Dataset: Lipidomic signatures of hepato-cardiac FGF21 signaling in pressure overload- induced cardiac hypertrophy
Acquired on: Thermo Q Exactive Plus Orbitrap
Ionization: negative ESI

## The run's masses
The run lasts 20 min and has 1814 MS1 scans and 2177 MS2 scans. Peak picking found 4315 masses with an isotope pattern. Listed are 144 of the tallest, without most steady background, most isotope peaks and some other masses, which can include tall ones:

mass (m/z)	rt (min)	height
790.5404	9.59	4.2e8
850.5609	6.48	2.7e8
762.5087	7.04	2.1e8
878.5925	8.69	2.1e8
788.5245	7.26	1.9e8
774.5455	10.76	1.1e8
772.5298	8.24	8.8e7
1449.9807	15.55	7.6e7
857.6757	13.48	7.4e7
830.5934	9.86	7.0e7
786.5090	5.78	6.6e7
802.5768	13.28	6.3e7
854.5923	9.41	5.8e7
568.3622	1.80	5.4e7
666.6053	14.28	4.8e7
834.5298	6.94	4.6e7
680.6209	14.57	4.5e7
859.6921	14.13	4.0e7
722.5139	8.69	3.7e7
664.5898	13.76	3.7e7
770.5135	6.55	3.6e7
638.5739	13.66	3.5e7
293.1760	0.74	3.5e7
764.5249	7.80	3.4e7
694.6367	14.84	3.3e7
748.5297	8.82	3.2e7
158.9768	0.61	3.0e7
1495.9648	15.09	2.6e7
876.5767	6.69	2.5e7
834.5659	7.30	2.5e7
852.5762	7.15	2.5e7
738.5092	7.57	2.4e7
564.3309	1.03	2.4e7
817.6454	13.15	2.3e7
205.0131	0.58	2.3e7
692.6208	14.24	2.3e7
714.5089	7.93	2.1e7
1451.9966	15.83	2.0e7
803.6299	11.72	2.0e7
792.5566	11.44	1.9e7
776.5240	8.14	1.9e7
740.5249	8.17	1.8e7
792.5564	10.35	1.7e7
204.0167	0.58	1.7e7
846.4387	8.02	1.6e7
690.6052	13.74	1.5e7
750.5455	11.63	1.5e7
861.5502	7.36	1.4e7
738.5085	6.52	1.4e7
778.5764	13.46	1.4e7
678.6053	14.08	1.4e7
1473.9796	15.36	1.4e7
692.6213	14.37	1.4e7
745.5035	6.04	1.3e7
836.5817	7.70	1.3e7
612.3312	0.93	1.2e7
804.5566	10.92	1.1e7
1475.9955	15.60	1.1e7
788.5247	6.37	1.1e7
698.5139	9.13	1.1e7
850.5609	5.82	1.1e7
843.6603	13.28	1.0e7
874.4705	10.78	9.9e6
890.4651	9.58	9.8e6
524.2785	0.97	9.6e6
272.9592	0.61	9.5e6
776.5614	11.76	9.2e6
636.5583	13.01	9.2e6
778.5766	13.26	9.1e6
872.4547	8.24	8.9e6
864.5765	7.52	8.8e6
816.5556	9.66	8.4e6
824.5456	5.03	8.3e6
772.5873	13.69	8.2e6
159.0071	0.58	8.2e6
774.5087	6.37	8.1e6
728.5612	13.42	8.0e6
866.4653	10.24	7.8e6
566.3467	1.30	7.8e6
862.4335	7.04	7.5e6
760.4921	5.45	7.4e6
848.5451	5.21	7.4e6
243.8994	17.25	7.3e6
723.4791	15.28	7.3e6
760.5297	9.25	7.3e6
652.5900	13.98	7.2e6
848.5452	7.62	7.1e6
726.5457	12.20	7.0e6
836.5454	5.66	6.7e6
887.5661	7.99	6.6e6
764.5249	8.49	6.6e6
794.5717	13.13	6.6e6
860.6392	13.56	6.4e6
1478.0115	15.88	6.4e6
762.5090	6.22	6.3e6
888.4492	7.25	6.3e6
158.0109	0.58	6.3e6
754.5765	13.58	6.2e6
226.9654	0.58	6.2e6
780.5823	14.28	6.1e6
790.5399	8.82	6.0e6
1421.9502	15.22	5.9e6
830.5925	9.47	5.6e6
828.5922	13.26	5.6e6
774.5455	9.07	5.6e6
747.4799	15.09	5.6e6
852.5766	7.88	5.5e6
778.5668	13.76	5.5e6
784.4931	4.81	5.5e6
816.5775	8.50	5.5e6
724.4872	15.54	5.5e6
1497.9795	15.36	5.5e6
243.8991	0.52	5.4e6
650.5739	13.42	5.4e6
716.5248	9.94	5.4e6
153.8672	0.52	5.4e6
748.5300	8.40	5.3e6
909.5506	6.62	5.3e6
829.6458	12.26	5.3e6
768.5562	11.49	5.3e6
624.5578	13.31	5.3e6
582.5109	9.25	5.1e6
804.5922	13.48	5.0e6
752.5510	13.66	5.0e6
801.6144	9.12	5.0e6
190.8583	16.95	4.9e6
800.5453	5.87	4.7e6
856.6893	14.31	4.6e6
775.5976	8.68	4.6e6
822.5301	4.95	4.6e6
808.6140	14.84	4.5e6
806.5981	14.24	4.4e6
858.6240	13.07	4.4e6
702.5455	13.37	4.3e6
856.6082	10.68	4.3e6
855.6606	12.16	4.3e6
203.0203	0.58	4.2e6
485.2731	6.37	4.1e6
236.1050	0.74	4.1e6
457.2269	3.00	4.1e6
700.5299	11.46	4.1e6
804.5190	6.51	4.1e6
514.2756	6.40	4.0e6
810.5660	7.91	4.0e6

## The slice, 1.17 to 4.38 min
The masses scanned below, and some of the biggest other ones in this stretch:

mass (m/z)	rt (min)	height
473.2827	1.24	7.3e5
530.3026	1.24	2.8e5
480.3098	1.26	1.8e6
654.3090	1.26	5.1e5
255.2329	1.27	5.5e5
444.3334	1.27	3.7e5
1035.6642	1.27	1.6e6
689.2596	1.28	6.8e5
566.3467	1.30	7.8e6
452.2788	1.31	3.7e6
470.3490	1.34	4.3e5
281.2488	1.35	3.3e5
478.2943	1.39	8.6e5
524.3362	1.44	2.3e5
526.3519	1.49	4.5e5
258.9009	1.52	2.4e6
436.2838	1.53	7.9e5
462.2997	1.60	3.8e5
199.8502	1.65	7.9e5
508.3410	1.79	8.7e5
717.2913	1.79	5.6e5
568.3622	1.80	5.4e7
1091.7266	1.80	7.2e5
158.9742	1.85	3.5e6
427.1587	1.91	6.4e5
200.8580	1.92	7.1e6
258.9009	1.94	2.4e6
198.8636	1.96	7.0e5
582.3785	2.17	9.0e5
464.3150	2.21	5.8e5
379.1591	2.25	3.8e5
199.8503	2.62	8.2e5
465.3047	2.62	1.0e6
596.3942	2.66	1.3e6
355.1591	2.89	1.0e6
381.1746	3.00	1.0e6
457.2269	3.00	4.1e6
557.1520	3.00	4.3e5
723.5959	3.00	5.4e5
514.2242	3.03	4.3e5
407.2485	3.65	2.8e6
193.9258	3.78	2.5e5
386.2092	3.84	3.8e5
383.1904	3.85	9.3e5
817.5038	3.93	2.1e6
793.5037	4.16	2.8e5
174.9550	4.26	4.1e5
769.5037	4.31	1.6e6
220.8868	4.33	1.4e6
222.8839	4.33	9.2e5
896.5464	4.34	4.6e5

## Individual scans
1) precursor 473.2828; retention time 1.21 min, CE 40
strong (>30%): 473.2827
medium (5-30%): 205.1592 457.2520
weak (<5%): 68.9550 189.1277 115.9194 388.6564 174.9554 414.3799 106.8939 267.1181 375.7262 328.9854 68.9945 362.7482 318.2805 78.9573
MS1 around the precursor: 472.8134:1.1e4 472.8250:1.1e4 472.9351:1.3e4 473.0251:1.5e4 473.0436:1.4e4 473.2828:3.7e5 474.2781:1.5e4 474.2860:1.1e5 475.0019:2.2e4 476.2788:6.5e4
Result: Candidate ion formulas, none certain: C28H42O4P-, score 0.52. The first would be C28H43O4P as [M-H]-. Under C28H42O4P-: fragment formulas: 457.2520 C27H38O4P-, 205.1592 C14H21O-, 189.1277 C13H17O-.

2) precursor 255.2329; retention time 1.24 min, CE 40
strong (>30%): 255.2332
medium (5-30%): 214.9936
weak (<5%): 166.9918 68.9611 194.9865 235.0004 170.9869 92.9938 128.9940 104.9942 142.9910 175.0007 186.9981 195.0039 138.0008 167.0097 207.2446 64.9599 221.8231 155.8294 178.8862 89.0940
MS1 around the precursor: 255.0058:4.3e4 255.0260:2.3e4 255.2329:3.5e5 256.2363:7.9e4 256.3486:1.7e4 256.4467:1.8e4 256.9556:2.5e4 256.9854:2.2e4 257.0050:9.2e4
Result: The ion is C16H31O2-. Possibly formed in the source.

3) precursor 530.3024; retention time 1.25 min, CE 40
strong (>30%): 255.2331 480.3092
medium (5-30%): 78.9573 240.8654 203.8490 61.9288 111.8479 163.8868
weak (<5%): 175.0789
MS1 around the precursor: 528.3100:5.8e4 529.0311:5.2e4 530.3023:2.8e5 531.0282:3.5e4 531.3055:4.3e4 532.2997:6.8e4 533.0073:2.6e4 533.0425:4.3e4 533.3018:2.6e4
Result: Likely the lipid LPC 16:0 (C24H50NO7P, [M+Cl]-). (p = 0.83).
Annotated peaks: m/z 255.2331 C16H31O2-

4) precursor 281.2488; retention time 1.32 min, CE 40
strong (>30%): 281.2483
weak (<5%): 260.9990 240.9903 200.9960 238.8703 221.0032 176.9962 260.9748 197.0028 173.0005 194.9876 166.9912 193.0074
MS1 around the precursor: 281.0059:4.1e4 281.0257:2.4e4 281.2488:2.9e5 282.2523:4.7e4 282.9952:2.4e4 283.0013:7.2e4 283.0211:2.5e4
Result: Ion formula probably C18H33O2-. Possibly formed in the source.

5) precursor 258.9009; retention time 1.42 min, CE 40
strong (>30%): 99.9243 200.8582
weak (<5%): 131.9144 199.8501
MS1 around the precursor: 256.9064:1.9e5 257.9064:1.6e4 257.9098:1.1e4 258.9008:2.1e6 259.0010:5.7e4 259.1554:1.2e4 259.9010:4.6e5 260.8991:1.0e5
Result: Reads as inorganic or metal-containing ion. (p = 0.80)

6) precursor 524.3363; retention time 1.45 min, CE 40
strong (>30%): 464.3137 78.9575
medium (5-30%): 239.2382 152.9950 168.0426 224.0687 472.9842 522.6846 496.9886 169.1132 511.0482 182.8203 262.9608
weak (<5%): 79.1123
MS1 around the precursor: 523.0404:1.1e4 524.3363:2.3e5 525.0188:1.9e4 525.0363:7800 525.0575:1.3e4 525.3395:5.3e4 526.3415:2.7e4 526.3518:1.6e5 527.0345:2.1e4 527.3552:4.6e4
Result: Likely formula C24H50NO6P ([M+HCOO]-, ion C25H51NO8P-). (p = 0.94). Class: Glycerophospholipids.
Annotated peaks: m/z 152.9950 C3H6O5P-; m/z 168.0426 C4H11NO4P-; m/z 224.0687 C7H15NO5P-; m/z 239.2382 C16H31O-; m/z 464.3137 C23H47NO6P- (loss of C2H4O2)

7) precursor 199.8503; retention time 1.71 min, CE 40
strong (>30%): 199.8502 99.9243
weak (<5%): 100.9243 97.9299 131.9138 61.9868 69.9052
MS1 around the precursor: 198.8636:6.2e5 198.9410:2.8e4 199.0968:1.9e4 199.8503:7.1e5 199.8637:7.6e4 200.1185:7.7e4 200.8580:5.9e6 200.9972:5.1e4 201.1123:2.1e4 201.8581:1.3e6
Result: Reads as inorganic or metal-containing ion. (p = 0.80)

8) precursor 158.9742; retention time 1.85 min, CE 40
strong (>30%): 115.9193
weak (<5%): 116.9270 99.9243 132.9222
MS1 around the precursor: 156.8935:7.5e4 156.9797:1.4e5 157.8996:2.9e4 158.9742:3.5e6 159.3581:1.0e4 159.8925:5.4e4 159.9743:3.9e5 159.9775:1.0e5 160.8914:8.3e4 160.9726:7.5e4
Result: Reads as inorganic or metal-containing ion. (p = 0.80)

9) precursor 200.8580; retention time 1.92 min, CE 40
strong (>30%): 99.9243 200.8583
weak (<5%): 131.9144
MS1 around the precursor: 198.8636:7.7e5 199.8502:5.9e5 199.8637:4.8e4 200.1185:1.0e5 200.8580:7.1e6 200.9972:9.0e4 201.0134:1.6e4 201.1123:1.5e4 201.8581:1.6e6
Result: Reads as inorganic or metal-containing ion. (p = 0.80)

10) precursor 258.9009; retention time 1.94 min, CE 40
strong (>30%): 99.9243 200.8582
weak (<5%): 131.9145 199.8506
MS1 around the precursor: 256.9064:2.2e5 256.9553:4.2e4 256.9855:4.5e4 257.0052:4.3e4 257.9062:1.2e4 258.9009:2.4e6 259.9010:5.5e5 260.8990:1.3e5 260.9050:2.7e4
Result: Reads as inorganic or metal-containing ion. (p = 0.80)

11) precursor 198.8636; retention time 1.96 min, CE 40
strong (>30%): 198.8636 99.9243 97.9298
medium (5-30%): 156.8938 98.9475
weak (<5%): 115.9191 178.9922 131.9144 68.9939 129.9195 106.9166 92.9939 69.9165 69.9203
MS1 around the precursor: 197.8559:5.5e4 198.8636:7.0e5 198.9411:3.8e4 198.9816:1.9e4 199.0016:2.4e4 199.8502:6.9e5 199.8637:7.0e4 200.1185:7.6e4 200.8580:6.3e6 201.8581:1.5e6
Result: Reads as inorganic or metal-containing ion. (p = 0.80)

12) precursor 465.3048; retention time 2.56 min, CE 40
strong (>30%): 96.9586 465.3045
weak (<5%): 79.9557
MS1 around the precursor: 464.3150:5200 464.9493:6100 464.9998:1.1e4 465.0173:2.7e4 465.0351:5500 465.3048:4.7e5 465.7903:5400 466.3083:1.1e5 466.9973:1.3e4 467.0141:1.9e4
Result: The ion is C27H45O4S-. A better scan would help confirm this.

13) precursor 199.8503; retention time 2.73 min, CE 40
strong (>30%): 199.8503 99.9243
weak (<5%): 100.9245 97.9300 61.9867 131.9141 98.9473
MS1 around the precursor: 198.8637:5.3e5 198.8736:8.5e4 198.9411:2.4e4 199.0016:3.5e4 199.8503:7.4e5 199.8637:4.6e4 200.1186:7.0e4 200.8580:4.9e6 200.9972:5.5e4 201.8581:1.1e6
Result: Reads as inorganic or metal-containing ion. (p = 0.80)

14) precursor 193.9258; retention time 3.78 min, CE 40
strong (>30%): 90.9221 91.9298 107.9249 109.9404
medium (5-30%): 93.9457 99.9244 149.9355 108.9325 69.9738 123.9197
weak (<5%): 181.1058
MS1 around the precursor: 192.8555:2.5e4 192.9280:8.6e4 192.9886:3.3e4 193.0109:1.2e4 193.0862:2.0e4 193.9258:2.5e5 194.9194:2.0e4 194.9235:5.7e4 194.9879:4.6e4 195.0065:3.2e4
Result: Reads as inorganic or metal-containing ion. (p = 0.80)

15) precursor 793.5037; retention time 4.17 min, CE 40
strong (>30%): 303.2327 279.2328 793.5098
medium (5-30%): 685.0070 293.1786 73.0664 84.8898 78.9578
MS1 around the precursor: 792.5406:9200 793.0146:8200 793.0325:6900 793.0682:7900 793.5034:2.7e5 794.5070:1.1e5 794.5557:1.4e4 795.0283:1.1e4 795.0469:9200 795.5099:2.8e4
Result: Ion formula probably C44H74O10P-. (p = 0.81).
Annotated peaks: m/z 73.0664 C4H9O-; m/z 279.2328 C18H31O2-; m/z 303.2327 C20H31O2-; m/z 793.5098 C44H74O10P- (precursor)

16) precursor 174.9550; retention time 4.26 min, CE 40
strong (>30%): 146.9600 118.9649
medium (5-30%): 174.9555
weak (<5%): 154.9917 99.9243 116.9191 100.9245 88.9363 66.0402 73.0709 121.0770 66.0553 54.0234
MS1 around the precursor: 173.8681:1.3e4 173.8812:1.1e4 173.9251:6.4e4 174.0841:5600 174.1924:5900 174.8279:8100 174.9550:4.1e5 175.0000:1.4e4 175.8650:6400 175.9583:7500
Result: Reads as inorganic or metal-containing ion. (p = 0.80)

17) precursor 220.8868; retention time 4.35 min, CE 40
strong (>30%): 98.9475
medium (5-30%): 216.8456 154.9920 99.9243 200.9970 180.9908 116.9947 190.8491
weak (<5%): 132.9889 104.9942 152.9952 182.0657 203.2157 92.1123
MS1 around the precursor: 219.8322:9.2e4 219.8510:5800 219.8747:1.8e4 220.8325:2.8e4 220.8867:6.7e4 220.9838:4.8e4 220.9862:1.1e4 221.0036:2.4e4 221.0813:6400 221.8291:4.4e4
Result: Reads as inorganic or metal-containing ion. (p = 0.80) The spectrum may be mixed.

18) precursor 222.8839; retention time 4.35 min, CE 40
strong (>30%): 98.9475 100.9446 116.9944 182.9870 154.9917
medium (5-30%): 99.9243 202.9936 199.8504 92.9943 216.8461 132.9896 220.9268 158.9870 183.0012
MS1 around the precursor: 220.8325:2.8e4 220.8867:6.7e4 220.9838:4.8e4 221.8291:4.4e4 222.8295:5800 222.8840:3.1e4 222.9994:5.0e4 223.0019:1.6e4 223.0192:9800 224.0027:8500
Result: Reads as inorganic or metal-containing ion. (p = 0.80) The spectrum may be mixed.

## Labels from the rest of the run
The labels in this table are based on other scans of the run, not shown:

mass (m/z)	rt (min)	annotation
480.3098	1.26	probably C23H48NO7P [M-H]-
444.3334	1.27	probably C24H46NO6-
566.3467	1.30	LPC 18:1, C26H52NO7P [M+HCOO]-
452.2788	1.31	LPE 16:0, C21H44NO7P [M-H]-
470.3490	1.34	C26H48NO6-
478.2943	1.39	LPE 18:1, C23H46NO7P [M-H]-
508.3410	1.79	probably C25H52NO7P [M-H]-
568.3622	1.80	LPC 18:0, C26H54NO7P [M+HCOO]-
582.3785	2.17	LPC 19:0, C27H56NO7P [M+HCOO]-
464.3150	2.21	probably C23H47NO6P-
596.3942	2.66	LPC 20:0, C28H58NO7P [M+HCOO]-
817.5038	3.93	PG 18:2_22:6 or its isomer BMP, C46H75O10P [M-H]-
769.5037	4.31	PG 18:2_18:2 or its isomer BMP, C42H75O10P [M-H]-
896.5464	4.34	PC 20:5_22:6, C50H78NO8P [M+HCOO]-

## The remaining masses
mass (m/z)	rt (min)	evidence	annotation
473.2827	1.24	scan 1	unknown
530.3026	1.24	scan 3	likely LPC 16:0, C24H50NO7P [M+Cl]-
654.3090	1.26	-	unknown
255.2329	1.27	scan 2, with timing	C16H31O2-, probably an in-source fragment of the molecule that gives 530.3026 (likely LPC 16:0)
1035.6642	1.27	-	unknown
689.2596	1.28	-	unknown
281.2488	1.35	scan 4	tentatively C18H33O2-
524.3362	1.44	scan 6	probably C24H50NO6P [M+HCOO]-
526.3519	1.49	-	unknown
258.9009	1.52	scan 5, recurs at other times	probably an inorganic or metal-containing ion (perhaps background, or a peak's tail)
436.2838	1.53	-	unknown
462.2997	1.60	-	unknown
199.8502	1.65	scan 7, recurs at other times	probably an inorganic or metal-containing ion (perhaps background, or a peak's tail)
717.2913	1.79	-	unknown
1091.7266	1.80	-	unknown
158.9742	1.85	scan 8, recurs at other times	probably an inorganic or metal-containing ion (perhaps background, or a peak's tail)
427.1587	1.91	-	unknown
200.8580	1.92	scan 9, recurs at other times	probably an inorganic or metal-containing ion (perhaps background, or a peak's tail)
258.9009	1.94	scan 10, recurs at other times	probably an inorganic or metal-containing ion (perhaps background, or a peak's tail)
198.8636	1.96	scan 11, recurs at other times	probably an inorganic or metal-containing ion (perhaps background, or a peak's tail)
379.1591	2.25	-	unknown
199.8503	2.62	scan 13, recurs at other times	probably an inorganic or metal-containing ion (perhaps background, or a peak's tail)
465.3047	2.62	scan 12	probably C27H45O4S-
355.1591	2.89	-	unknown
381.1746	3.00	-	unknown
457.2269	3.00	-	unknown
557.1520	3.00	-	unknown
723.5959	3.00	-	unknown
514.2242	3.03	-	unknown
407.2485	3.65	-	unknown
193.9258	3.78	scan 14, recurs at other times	probably an inorganic or metal-containing ion (perhaps background, or a peak's tail)
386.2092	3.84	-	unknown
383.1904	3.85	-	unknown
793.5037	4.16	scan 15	tentatively C44H74O10P-
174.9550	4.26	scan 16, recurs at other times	probably an inorganic or metal-containing ion (perhaps background, or a peak's tail)
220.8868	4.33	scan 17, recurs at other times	probably an inorganic or metal-containing ion (perhaps background, or a peak's tail)
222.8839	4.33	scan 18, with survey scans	probably an isotope peak of 220.8868

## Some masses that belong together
- At 1.24 min, 2 masses probably come from one molecule, likely LPC 16:0 (C24H50NO7P): 530.3026 [M+Cl]- and 255.2329 fragment.